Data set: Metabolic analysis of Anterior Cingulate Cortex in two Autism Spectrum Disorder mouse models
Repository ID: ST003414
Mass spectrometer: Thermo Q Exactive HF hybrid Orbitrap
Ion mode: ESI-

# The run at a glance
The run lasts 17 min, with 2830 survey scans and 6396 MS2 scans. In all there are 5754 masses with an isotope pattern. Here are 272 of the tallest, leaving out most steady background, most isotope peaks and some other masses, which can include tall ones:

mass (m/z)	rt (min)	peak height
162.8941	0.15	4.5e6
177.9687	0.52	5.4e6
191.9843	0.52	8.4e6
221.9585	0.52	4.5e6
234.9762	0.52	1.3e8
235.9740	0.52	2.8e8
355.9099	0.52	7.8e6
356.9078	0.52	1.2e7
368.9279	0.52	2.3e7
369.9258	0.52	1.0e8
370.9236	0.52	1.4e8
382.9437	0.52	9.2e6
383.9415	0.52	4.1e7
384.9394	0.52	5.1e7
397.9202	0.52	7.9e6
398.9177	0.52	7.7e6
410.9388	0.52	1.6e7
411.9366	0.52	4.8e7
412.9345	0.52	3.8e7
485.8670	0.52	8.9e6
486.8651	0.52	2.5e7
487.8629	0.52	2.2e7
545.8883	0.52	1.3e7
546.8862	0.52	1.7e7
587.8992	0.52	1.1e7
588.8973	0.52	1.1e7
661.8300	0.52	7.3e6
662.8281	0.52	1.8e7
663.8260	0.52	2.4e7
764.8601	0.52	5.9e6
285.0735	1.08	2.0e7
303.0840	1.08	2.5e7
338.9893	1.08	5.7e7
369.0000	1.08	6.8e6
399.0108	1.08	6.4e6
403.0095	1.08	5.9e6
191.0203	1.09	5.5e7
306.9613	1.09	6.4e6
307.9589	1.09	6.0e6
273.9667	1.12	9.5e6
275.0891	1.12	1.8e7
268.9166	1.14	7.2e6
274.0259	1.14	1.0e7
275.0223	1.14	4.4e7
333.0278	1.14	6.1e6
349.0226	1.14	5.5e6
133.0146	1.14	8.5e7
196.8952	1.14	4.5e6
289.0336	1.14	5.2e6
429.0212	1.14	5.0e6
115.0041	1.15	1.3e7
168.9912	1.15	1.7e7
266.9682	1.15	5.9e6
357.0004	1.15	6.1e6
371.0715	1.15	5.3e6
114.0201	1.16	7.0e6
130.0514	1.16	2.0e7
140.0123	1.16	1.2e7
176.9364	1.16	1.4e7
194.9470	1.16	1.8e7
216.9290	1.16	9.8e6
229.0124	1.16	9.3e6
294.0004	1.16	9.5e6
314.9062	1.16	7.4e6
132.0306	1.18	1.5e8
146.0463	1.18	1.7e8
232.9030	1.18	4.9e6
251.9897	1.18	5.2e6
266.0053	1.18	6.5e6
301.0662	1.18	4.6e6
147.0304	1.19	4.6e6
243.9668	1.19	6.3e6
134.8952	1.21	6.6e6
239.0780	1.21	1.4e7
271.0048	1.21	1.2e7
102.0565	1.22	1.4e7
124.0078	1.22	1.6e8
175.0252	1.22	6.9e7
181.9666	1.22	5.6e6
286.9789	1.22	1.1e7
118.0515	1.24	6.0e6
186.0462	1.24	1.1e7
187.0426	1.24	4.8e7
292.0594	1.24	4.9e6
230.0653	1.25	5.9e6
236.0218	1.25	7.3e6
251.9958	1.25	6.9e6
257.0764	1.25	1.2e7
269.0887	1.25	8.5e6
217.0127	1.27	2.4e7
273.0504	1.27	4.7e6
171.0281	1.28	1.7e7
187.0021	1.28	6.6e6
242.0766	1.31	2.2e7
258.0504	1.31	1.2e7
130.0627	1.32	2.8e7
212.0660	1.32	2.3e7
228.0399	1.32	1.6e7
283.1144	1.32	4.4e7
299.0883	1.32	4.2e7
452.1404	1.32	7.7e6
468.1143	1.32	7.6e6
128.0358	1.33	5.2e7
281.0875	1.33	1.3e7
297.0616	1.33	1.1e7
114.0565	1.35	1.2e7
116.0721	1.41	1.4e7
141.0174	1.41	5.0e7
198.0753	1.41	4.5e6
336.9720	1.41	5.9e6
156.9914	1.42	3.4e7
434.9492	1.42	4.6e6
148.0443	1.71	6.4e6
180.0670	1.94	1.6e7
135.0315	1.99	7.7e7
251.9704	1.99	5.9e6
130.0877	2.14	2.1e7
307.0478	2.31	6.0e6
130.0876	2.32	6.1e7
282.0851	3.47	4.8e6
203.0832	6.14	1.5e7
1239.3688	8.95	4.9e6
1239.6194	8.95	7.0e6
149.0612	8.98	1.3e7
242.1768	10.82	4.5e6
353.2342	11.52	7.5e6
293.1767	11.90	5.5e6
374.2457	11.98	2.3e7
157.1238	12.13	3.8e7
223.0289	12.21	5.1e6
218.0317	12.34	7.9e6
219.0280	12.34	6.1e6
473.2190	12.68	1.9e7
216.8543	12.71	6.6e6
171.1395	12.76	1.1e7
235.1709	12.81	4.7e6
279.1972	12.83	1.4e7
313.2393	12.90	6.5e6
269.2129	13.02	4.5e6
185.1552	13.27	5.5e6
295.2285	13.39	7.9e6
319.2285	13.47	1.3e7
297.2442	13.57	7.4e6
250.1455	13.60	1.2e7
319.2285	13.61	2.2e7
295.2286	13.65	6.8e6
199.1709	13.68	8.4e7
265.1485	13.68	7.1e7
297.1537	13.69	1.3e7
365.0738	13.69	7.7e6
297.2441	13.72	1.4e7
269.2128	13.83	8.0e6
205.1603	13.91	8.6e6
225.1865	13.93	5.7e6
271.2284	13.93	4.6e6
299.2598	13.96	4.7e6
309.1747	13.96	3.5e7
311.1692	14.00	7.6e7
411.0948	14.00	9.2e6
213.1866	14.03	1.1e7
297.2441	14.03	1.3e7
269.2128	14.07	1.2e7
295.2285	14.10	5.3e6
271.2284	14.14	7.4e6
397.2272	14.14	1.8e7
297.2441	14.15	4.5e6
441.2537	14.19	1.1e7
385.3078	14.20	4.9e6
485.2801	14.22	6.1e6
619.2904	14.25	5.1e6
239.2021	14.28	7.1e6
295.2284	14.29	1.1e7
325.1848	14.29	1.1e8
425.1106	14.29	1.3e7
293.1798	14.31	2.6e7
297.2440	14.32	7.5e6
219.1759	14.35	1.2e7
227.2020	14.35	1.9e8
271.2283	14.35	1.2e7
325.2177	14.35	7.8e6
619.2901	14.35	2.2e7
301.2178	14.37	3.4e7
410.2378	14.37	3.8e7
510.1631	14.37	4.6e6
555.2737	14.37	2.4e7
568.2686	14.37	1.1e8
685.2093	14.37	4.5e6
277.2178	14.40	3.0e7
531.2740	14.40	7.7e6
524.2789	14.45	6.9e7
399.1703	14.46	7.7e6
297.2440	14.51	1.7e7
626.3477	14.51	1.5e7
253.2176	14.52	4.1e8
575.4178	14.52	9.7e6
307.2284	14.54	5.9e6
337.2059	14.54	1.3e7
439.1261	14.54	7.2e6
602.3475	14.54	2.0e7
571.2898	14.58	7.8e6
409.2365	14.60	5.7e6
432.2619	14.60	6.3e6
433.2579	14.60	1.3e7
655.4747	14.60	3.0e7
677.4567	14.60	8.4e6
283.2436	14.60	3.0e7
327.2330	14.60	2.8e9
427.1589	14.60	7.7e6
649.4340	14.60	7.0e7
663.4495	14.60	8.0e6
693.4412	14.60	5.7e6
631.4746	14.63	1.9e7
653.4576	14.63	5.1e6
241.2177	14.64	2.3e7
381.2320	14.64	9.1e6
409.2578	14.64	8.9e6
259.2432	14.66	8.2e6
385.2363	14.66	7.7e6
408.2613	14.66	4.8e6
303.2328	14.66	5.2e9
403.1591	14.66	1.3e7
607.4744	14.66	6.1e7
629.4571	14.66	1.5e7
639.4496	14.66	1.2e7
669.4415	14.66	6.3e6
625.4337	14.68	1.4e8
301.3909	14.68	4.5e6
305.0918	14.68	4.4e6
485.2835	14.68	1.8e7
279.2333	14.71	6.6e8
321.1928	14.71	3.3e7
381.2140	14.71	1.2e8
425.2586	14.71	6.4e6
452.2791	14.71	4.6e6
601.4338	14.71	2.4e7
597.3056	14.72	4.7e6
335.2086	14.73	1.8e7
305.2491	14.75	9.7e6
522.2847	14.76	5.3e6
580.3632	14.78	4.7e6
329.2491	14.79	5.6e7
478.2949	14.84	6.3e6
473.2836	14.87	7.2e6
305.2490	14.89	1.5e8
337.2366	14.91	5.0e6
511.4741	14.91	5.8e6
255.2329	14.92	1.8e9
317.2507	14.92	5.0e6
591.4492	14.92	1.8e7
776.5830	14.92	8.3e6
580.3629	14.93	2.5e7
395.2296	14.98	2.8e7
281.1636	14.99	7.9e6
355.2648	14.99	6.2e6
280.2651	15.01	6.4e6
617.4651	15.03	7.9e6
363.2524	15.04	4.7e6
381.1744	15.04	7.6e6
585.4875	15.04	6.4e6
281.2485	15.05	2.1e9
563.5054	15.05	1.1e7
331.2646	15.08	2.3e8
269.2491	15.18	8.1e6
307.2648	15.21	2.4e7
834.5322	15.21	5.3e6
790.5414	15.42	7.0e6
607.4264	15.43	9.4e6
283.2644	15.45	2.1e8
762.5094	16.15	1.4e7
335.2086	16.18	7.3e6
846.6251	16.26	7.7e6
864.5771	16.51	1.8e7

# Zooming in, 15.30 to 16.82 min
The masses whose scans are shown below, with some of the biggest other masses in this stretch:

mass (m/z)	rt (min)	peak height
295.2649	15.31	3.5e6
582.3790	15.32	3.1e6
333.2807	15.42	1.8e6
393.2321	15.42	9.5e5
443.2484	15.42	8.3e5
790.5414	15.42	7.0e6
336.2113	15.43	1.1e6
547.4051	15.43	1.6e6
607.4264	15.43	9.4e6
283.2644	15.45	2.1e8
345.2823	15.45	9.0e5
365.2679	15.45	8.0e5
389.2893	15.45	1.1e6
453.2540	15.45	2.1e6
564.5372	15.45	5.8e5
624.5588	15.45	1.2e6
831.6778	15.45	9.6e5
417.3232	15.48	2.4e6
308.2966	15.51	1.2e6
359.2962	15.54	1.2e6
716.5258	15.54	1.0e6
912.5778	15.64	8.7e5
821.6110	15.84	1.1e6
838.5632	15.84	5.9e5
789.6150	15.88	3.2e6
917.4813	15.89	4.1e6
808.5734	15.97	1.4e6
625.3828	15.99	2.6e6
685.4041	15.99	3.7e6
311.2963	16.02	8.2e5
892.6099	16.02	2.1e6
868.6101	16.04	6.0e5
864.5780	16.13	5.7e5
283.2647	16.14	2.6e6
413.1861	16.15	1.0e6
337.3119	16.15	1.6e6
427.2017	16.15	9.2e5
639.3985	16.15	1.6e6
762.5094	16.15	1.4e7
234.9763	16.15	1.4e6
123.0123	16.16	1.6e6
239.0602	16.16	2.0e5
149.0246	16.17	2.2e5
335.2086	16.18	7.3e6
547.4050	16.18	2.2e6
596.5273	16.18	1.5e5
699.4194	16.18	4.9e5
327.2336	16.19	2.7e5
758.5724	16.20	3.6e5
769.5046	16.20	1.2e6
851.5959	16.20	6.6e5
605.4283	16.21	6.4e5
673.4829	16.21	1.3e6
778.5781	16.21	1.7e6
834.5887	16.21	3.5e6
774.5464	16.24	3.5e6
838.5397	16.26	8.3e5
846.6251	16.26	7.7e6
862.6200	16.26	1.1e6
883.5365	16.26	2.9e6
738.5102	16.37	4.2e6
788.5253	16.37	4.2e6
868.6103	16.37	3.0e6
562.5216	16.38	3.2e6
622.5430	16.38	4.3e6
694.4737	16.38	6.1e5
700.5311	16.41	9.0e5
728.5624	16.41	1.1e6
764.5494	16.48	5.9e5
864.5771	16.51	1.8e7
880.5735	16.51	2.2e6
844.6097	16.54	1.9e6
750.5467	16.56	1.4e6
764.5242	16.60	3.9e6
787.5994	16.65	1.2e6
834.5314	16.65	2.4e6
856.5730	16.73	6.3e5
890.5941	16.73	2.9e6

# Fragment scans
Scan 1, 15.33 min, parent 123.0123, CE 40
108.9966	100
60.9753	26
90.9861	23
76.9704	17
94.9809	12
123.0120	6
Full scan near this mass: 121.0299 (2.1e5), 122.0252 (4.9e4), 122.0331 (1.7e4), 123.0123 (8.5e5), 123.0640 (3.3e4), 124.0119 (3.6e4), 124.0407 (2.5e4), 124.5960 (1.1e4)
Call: Best ion formula, uncertain: C3H7O3S-. Confidence 0.63.
Peak formulas, by exact mass: 60.9753: CHOS- | 76.9704: CHO2S- | 90.9861: C2H3O2S- | 94.9809: CH3O3S- | 108.9966: C2H5O3S- | 123.0120: C3H7O3S- (precursor)

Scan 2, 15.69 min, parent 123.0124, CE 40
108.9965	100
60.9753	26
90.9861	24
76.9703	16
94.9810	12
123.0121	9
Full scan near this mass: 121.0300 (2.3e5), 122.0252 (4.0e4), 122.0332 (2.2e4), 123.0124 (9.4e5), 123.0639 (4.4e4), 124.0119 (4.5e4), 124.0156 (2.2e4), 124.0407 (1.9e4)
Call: Best ion formula, uncertain: C3H7O3S-. Confidence 0.63.
Peak formulas, by exact mass: 60.9753: CHOS- | 76.9703: CHO2S- | 90.9861: C2H3O2S- | 94.9810: CH3O3S- | 108.9965: C2H5O3S- | 123.0121: C3H7O3S- (precursor)

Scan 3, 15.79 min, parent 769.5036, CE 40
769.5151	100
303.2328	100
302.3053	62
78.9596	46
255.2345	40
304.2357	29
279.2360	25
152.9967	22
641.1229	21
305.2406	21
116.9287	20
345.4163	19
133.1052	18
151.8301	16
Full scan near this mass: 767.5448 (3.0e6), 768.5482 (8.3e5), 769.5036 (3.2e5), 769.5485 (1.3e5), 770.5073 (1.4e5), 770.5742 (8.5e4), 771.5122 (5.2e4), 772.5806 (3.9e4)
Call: phosphatidylglycerol (or its isomer BMP); PG 16:0_20:4; C42H75O10P; [M-H]-.
Peak formulas, by exact mass: 78.9596: O3P- | 152.9967: C3H6O5P- | 255.2345: C16H31O2- | 303.2328: C20H31O2-

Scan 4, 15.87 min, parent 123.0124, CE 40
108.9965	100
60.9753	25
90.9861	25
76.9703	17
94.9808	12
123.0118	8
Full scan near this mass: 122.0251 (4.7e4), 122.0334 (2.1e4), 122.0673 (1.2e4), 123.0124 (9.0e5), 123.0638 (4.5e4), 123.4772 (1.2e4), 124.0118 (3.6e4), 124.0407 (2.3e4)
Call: Best ion formula, uncertain: C3H7O3S-. Confidence 0.63.
Peak formulas, by exact mass: 60.9753: CHOS- | 76.9703: CHO2S- | 90.9861: C2H3O2S- | 94.9808: CH3O3S- | 108.9965: C2H5O3S- | 123.0118: C3H7O3S- (precursor)

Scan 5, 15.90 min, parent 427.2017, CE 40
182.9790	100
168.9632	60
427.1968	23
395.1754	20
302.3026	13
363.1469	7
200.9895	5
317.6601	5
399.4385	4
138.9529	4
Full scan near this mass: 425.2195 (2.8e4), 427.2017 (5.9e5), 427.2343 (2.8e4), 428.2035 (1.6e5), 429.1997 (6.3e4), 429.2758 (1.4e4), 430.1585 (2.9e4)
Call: Mass differences fit CH4O to 395.1754. Tentative formulas, best first: C18H35O9S- 0.19. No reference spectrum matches.

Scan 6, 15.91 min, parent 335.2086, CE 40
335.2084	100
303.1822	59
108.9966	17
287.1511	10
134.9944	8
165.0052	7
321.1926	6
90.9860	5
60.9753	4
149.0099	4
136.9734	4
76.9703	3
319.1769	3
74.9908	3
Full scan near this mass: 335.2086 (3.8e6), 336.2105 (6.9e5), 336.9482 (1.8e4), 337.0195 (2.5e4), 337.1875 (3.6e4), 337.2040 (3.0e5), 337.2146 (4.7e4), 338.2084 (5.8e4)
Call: Mass differences fit CH4O to 303.1822. Tentative formulas, best first: C16H31O7- 0.90. The first would be C16H32O7 as [M-H]-. Assuming C16H31O7-: peaks explained: 321.1926 C15H29O7-, 319.1769 C15H27O7-, 303.1822 C15H27O6-, 287.1511 C14H23O6-, 165.0052 C4H5O7-, 149.0099 C4H5O6-, 134.9944 C3H3O6-. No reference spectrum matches.

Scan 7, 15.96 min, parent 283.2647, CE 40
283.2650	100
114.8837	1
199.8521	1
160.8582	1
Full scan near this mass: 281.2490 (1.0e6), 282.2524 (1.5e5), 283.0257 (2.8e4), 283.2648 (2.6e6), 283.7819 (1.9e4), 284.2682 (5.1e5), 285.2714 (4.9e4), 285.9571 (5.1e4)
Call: Ion formula C18H35O2-; adduct and structure open. May be an in-source fragment.

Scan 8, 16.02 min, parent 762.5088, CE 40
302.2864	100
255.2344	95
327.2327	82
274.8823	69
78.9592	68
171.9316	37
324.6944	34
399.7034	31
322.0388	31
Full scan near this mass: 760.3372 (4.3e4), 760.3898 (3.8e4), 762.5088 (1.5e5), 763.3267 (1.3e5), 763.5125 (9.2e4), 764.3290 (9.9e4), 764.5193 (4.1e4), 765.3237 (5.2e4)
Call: Likely formula C43H74NO8P ([M-H]-, ion C43H73NO8P-).

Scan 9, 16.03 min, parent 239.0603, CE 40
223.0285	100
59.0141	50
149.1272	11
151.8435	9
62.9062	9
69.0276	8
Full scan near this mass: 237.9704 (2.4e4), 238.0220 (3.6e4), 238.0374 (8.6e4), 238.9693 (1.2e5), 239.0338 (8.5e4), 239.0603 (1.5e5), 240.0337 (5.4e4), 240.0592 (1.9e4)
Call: Tentative formulas, best first: C8H15O6S- 0.08. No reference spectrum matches. The spectrum may be mixed.

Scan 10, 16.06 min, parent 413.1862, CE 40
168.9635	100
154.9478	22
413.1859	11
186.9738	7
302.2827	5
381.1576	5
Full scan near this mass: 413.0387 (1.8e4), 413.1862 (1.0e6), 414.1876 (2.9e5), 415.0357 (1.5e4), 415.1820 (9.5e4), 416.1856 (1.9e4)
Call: Tentative formulas, best first: C17H33O9S- 0.17. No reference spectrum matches.

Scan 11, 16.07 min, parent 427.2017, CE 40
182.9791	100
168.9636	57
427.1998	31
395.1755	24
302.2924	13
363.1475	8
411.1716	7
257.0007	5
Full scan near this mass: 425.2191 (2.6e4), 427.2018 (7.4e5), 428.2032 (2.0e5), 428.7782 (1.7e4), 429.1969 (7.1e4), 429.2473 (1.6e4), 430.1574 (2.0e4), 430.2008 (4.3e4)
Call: Mass differences fit CH4O to 395.1755. Tentative formulas, best first: C18H35O9S- 0.16. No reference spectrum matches.

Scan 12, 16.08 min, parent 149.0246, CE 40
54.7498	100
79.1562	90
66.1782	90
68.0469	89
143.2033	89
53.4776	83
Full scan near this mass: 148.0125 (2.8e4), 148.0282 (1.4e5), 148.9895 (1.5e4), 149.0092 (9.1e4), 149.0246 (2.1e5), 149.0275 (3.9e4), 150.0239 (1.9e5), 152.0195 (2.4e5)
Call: Best ion formula, uncertain: C8H5O3-. A better scan would help confirm this. Some main peaks are unassigned, so the spectrum may be mixed.

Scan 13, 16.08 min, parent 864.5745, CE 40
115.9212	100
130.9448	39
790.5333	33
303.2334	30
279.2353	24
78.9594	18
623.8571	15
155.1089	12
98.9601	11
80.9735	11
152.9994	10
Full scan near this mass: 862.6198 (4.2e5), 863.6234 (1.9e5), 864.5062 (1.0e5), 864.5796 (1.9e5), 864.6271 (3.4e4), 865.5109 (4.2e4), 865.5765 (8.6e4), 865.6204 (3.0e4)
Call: Best ion formula, uncertain: C48H83NO10P-. Some main peaks are unassigned, so the spectrum may be mixed.

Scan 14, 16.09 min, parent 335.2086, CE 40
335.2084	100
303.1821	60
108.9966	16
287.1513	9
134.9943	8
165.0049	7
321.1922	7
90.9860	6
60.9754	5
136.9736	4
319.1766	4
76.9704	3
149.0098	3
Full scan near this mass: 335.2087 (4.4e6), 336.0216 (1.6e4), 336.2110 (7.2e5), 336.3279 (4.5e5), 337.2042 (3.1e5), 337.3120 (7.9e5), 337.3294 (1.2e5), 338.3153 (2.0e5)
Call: Mass differences fit CH4O to 303.1821. Tentative formulas, best first: C16H31O7- 0.87. The first would be C16H32O7 as [M-H]-. Assuming C16H31O7-: assigned product ions: 321.1922 C15H29O7-, 319.1766 C15H27O7-, 303.1821 C15H27O6-, 287.1513 C14H23O6-, 165.0049 C4H5O7-, 149.0098 C4H5O6-, 134.9943 C3H3O6-. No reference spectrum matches.

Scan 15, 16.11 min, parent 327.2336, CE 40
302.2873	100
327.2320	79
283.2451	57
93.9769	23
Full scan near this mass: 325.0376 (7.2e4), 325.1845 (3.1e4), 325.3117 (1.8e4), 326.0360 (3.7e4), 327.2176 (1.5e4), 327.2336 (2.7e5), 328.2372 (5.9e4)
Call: Best ion formula, uncertain: C22H31O2-. May be an in-source fragment.

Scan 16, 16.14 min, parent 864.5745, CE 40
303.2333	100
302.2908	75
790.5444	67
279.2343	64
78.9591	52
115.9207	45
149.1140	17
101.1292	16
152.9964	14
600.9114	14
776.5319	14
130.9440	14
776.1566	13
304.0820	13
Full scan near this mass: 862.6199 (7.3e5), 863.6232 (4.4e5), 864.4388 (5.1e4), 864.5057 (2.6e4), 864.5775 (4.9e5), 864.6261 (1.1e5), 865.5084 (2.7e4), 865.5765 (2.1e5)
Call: phosphatidylcholine; PC 18:2_20:4; C46H80NO8P; [M+CH3COO]-.
Peak formulas, by exact mass: 78.9591: O3P- | 152.9964: C3H6O5P- | 279.2343: C18H31O2- | 303.2333: C20H31O2- | 304.0820: C8H19NO9P-

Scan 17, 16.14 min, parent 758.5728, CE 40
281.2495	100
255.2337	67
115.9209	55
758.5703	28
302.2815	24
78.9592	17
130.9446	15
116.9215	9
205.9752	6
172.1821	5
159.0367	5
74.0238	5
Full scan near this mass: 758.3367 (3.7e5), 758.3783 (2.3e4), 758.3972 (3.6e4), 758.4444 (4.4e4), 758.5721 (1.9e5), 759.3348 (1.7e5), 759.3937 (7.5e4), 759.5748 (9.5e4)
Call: Likely formula C42H82NO8P ([M-H]-, ion C42H81NO8P-). Confidence 0.96. Likely class: Glycerophospholipids.
Peak formulas, by exact mass: 78.9592: O3P- | 255.2337: C16H31O2- | 281.2495: C18H33O2- | 758.5703: C42H81NO8P- (precursor)

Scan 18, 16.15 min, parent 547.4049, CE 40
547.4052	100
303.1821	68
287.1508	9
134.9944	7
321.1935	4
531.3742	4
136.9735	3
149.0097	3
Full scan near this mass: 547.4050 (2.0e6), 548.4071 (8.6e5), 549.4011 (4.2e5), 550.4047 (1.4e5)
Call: Precursor ion composition C30H59O6S-; no structure assigned.
Peak formulas, by exact mass: 134.9944: C3H3O6- | 149.0097: C4H5O6- | 287.1508: C14H23O6- | 303.1821: C15H27O6- | 531.3742: C29H55O6S- | 547.4052: C30H59O6S- (precursor)

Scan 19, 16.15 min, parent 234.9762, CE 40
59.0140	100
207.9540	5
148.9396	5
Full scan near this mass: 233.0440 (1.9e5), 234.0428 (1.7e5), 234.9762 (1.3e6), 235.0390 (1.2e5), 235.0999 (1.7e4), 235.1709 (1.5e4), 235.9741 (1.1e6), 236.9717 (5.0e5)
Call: Tentative formulas, best first: C6H4ClN2O6- 0.13. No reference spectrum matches.

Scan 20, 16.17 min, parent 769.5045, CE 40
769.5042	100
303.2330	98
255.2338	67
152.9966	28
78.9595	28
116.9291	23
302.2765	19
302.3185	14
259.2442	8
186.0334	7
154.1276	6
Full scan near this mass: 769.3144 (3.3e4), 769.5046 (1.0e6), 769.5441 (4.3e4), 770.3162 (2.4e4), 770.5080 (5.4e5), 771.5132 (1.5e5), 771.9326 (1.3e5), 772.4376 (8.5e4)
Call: [M-H]- of PG 16:0_20:4, C42H75O10P (rule-based lipid annotation).
Peak formulas, by exact mass: 78.9595: O3P- | 152.9966: C3H6O5P- | 255.2338: C16H31O2- | 259.2442: C19H31- | 303.2330: C20H31O2- | 769.5042: C42H74O10P- (precursor)

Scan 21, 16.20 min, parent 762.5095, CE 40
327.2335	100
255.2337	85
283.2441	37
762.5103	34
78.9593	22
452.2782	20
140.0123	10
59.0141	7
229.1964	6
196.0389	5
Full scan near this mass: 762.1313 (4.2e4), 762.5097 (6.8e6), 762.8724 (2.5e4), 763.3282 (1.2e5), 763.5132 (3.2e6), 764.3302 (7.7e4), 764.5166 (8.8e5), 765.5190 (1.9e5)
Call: The fragments point to phosphatidylethanolamine: PE 16:0_22:6, C43H74NO8P, [M-H]-.
Peak formulas, by exact mass: 59.0141: C2H3O2- | 78.9593: O3P- | 140.0123: C2H7NO4P- | 196.0389: C5H11NO5P- | 229.1964: C17H25- | 255.2337: C16H31O2- | 283.2441: C21H31- | 327.2335: C22H31O2- | 452.2782: C21H43NO7P- | 762.5103: C43H73NO8P- (precursor)

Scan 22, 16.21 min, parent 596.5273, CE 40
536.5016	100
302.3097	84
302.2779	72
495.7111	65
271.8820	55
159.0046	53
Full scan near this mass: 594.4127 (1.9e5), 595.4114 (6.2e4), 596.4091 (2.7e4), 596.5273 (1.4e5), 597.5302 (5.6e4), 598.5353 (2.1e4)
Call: Best ion formula, uncertain: C36H70NO5-. Some main peaks are unassigned, so the spectrum may be mixed.

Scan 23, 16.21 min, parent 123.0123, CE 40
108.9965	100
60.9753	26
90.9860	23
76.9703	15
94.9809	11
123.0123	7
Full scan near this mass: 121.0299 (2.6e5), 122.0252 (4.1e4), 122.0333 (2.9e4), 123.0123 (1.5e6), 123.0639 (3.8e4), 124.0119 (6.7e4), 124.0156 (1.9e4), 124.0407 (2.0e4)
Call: Best ion formula, uncertain: C3H7O3S-. Confidence 0.63.
Peak formulas, by exact mass: 60.9753: CHOS- | 76.9703: CHO2S- | 90.9860: C2H3O2S- | 94.9809: CH3O3S- | 108.9965: C2H5O3S- | 123.0123: C3H7O3S- (precursor)

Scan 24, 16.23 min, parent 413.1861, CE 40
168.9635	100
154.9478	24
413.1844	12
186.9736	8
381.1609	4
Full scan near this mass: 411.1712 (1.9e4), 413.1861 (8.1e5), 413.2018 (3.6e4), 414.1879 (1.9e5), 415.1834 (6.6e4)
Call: Tentative formulas, best first: C17H33O9S- 0.18. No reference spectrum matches.

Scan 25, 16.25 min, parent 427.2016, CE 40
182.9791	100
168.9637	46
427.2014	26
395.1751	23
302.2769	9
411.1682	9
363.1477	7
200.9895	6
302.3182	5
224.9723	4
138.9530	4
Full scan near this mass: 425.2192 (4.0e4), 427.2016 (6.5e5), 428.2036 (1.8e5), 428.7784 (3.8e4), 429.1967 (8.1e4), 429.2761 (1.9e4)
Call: Mass differences fit CH4O to 395.1751. Tentative formulas, best first: C18H35O9S- 0.29. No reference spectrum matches.

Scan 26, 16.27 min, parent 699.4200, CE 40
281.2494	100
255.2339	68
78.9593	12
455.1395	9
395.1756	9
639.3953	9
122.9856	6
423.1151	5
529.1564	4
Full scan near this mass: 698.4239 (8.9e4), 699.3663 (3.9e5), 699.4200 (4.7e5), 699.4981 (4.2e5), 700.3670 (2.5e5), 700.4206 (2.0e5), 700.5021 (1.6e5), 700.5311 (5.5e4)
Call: Tentative formulas, best first: C37H65O8P2- 0.33. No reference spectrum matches. The spectrum may be mixed.

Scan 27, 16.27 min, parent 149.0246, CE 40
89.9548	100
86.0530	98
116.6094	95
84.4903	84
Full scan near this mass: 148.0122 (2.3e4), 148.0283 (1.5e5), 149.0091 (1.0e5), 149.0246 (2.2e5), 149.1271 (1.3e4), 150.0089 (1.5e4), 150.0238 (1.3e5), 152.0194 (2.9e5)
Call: Best ion formula, uncertain: C8H5O3-. A better scan would help confirm this. Some main peaks are unassigned, so the spectrum may be mixed.

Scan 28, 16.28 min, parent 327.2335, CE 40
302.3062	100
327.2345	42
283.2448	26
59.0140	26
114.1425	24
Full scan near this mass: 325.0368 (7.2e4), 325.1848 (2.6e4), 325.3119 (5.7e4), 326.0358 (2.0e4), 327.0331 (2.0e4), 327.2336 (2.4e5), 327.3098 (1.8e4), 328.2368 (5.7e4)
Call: Best ion formula, uncertain: C22H31O2-. May be an in-source fragment.

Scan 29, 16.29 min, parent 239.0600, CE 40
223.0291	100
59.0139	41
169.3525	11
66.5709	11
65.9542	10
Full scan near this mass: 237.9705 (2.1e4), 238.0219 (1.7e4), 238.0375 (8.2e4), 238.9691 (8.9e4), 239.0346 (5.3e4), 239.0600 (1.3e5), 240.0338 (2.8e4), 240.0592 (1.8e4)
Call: Best ion formula, uncertain: C8H15O6S-. A better scan would help confirm this. Confidence 0.71. The spectrum may be mixed.
Peak formulas, by exact mass: 59.0139: C2H3O2- | 223.0291: C7H11O6S-

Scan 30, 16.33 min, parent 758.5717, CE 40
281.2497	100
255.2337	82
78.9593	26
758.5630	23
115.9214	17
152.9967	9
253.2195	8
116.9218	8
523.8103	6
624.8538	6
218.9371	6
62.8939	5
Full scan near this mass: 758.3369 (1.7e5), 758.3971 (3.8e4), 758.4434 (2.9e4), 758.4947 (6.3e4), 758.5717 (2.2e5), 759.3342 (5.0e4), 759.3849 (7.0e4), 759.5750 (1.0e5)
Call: Likely formula C42H82NO8P ([M-H]-, ion C42H81NO8P-). Confidence 0.95. Likely class: Glycerophospholipids.
Peak formulas, by exact mass: 78.9593: O3P- | 152.9967: C3H6O5P- | 255.2337: C16H31O2- | 281.2497: C18H33O2-

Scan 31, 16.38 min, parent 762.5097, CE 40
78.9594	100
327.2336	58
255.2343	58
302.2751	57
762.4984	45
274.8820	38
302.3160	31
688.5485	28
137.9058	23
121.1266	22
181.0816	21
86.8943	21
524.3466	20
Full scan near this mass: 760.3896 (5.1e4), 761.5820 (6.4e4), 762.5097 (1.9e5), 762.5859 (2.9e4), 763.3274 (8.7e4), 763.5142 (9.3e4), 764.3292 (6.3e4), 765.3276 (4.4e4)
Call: Likely formula C43H74NO8P ([M-H]-, ion C43H73NO8P-). Confidence 0.93. Likely class: Glycerophospholipids.
Peak formulas, by exact mass: 78.9594: O3P- | 255.2343: C16H31O2- | 327.2336: C22H31O2-

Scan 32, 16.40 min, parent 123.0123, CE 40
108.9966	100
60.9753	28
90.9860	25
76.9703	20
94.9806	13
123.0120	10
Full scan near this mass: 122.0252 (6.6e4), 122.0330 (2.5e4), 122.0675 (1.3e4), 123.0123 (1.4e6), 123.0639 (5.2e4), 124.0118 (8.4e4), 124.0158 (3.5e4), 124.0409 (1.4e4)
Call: Best ion formula, uncertain: C3H7O3S-. Confidence 0.63.
Peak formulas, by exact mass: 60.9753: CHOS- | 76.9703: CHO2S- | 90.9860: C2H3O2S- | 94.9806: CH3O3S- | 108.9966: C2H5O3S- | 123.0120: C3H7O3S- (precursor)

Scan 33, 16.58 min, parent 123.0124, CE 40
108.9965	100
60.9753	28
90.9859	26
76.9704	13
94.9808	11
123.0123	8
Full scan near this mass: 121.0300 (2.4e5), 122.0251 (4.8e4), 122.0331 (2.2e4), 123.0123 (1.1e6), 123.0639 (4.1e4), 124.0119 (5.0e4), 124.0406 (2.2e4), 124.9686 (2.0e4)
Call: Best ion formula, uncertain: C3H7O3S-. Confidence 0.63.
Peak formulas, by exact mass: 60.9753: CHOS- | 76.9704: CHO2S- | 90.9859: C2H3O2S- | 94.9808: CH3O3S- | 108.9965: C2H5O3S- | 123.0123: C3H7O3S- (precursor)

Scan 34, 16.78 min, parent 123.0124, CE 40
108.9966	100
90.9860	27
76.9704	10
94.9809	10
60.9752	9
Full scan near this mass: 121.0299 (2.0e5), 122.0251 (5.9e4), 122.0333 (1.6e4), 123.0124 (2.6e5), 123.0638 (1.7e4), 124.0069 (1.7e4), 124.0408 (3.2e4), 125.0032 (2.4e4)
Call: Best ion formula, uncertain: C3H7O3S-. Confidence 0.63.
Peak formulas, by exact mass: 60.9752: CHOS- | 76.9704: CHO2S- | 90.9860: C2H3O2S- | 94.9809: CH3O3S- | 108.9966: C2H5O3S-

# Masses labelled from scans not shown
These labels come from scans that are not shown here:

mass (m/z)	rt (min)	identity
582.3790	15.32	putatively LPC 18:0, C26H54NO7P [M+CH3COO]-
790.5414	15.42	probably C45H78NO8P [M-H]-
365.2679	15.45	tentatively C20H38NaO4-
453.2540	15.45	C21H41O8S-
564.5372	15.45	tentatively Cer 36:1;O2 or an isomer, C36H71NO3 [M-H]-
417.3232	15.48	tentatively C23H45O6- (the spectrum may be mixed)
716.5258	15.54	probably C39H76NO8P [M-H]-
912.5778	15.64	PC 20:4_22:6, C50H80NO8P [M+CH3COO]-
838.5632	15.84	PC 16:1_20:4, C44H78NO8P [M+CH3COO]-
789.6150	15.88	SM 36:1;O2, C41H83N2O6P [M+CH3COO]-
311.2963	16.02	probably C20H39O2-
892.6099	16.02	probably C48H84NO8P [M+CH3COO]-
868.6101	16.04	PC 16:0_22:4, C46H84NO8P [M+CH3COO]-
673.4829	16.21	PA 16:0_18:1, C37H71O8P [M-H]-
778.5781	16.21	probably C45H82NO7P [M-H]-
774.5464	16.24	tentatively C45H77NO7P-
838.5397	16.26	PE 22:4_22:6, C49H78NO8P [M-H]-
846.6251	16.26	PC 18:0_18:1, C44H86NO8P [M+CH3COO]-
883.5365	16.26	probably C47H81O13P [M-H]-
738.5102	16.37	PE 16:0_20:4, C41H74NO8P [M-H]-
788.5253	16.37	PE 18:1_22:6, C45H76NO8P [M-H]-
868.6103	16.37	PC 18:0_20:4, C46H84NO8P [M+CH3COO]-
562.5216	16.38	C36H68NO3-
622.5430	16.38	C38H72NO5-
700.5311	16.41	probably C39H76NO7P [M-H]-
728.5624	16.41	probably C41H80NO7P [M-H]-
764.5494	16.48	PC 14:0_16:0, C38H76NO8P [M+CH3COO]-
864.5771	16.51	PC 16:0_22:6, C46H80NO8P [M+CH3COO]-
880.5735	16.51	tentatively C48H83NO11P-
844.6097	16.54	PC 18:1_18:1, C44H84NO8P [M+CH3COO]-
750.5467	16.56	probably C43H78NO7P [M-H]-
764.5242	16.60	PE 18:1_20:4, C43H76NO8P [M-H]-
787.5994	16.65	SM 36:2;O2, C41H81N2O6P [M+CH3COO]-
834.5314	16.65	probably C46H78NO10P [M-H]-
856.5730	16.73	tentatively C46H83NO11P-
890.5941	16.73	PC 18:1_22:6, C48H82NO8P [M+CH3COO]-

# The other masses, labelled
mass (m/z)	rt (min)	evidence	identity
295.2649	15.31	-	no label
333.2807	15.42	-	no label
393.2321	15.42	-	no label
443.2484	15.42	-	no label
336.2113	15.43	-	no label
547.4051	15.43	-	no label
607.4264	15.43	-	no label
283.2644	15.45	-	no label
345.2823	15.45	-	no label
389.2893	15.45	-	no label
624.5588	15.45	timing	probably [M+CH3COO]- of the molecule that gives 564.5372 (tentatively Cer 36:1;O2 or an isomer)
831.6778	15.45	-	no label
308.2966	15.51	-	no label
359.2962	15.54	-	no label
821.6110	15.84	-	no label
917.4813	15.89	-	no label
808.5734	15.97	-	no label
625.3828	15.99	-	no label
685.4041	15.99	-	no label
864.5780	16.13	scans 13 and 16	PC 18:2_20:4, C46H80NO8P [M+CH3COO]-
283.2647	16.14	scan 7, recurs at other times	probably C18H35O2- (perhaps background, or a peak's tail)
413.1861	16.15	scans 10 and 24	no label
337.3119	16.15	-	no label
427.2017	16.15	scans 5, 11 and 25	no label
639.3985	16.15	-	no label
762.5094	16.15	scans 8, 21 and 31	PE 16:0_22:6, C43H74NO8P [M-H]-
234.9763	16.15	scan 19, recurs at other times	no label (perhaps background, or a peak's tail)
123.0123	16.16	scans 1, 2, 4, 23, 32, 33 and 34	tentatively C3H7O3S-
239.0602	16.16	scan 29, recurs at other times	tentatively C8H15O6S- (the spectrum may be mixed) (perhaps background, or a peak's tail)
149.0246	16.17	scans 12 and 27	tentatively C8H5O3- (the spectrum may be mixed)
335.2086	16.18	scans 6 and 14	no label
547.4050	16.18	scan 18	C30H59O6S-
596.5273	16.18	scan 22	tentatively C36H70NO5- (the spectrum may be mixed)
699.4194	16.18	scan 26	no label
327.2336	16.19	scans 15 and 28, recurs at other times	tentatively C22H31O2- (perhaps background, or a peak's tail)
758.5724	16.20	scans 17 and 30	probably C42H82NO8P [M-H]-
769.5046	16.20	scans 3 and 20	PG 16:0_20:4 or its isomer BMP, C42H75O10P [M-H]-
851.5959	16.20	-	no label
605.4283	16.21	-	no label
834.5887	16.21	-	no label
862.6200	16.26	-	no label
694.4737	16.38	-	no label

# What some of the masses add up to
- At 15.45 min, 2 masses probably come from one molecule, tentatively Cer 36:1;O2 or an isomer (C36H71NO3): 564.5372 [M-H]- and 624.5588 [M+CH3COO]-.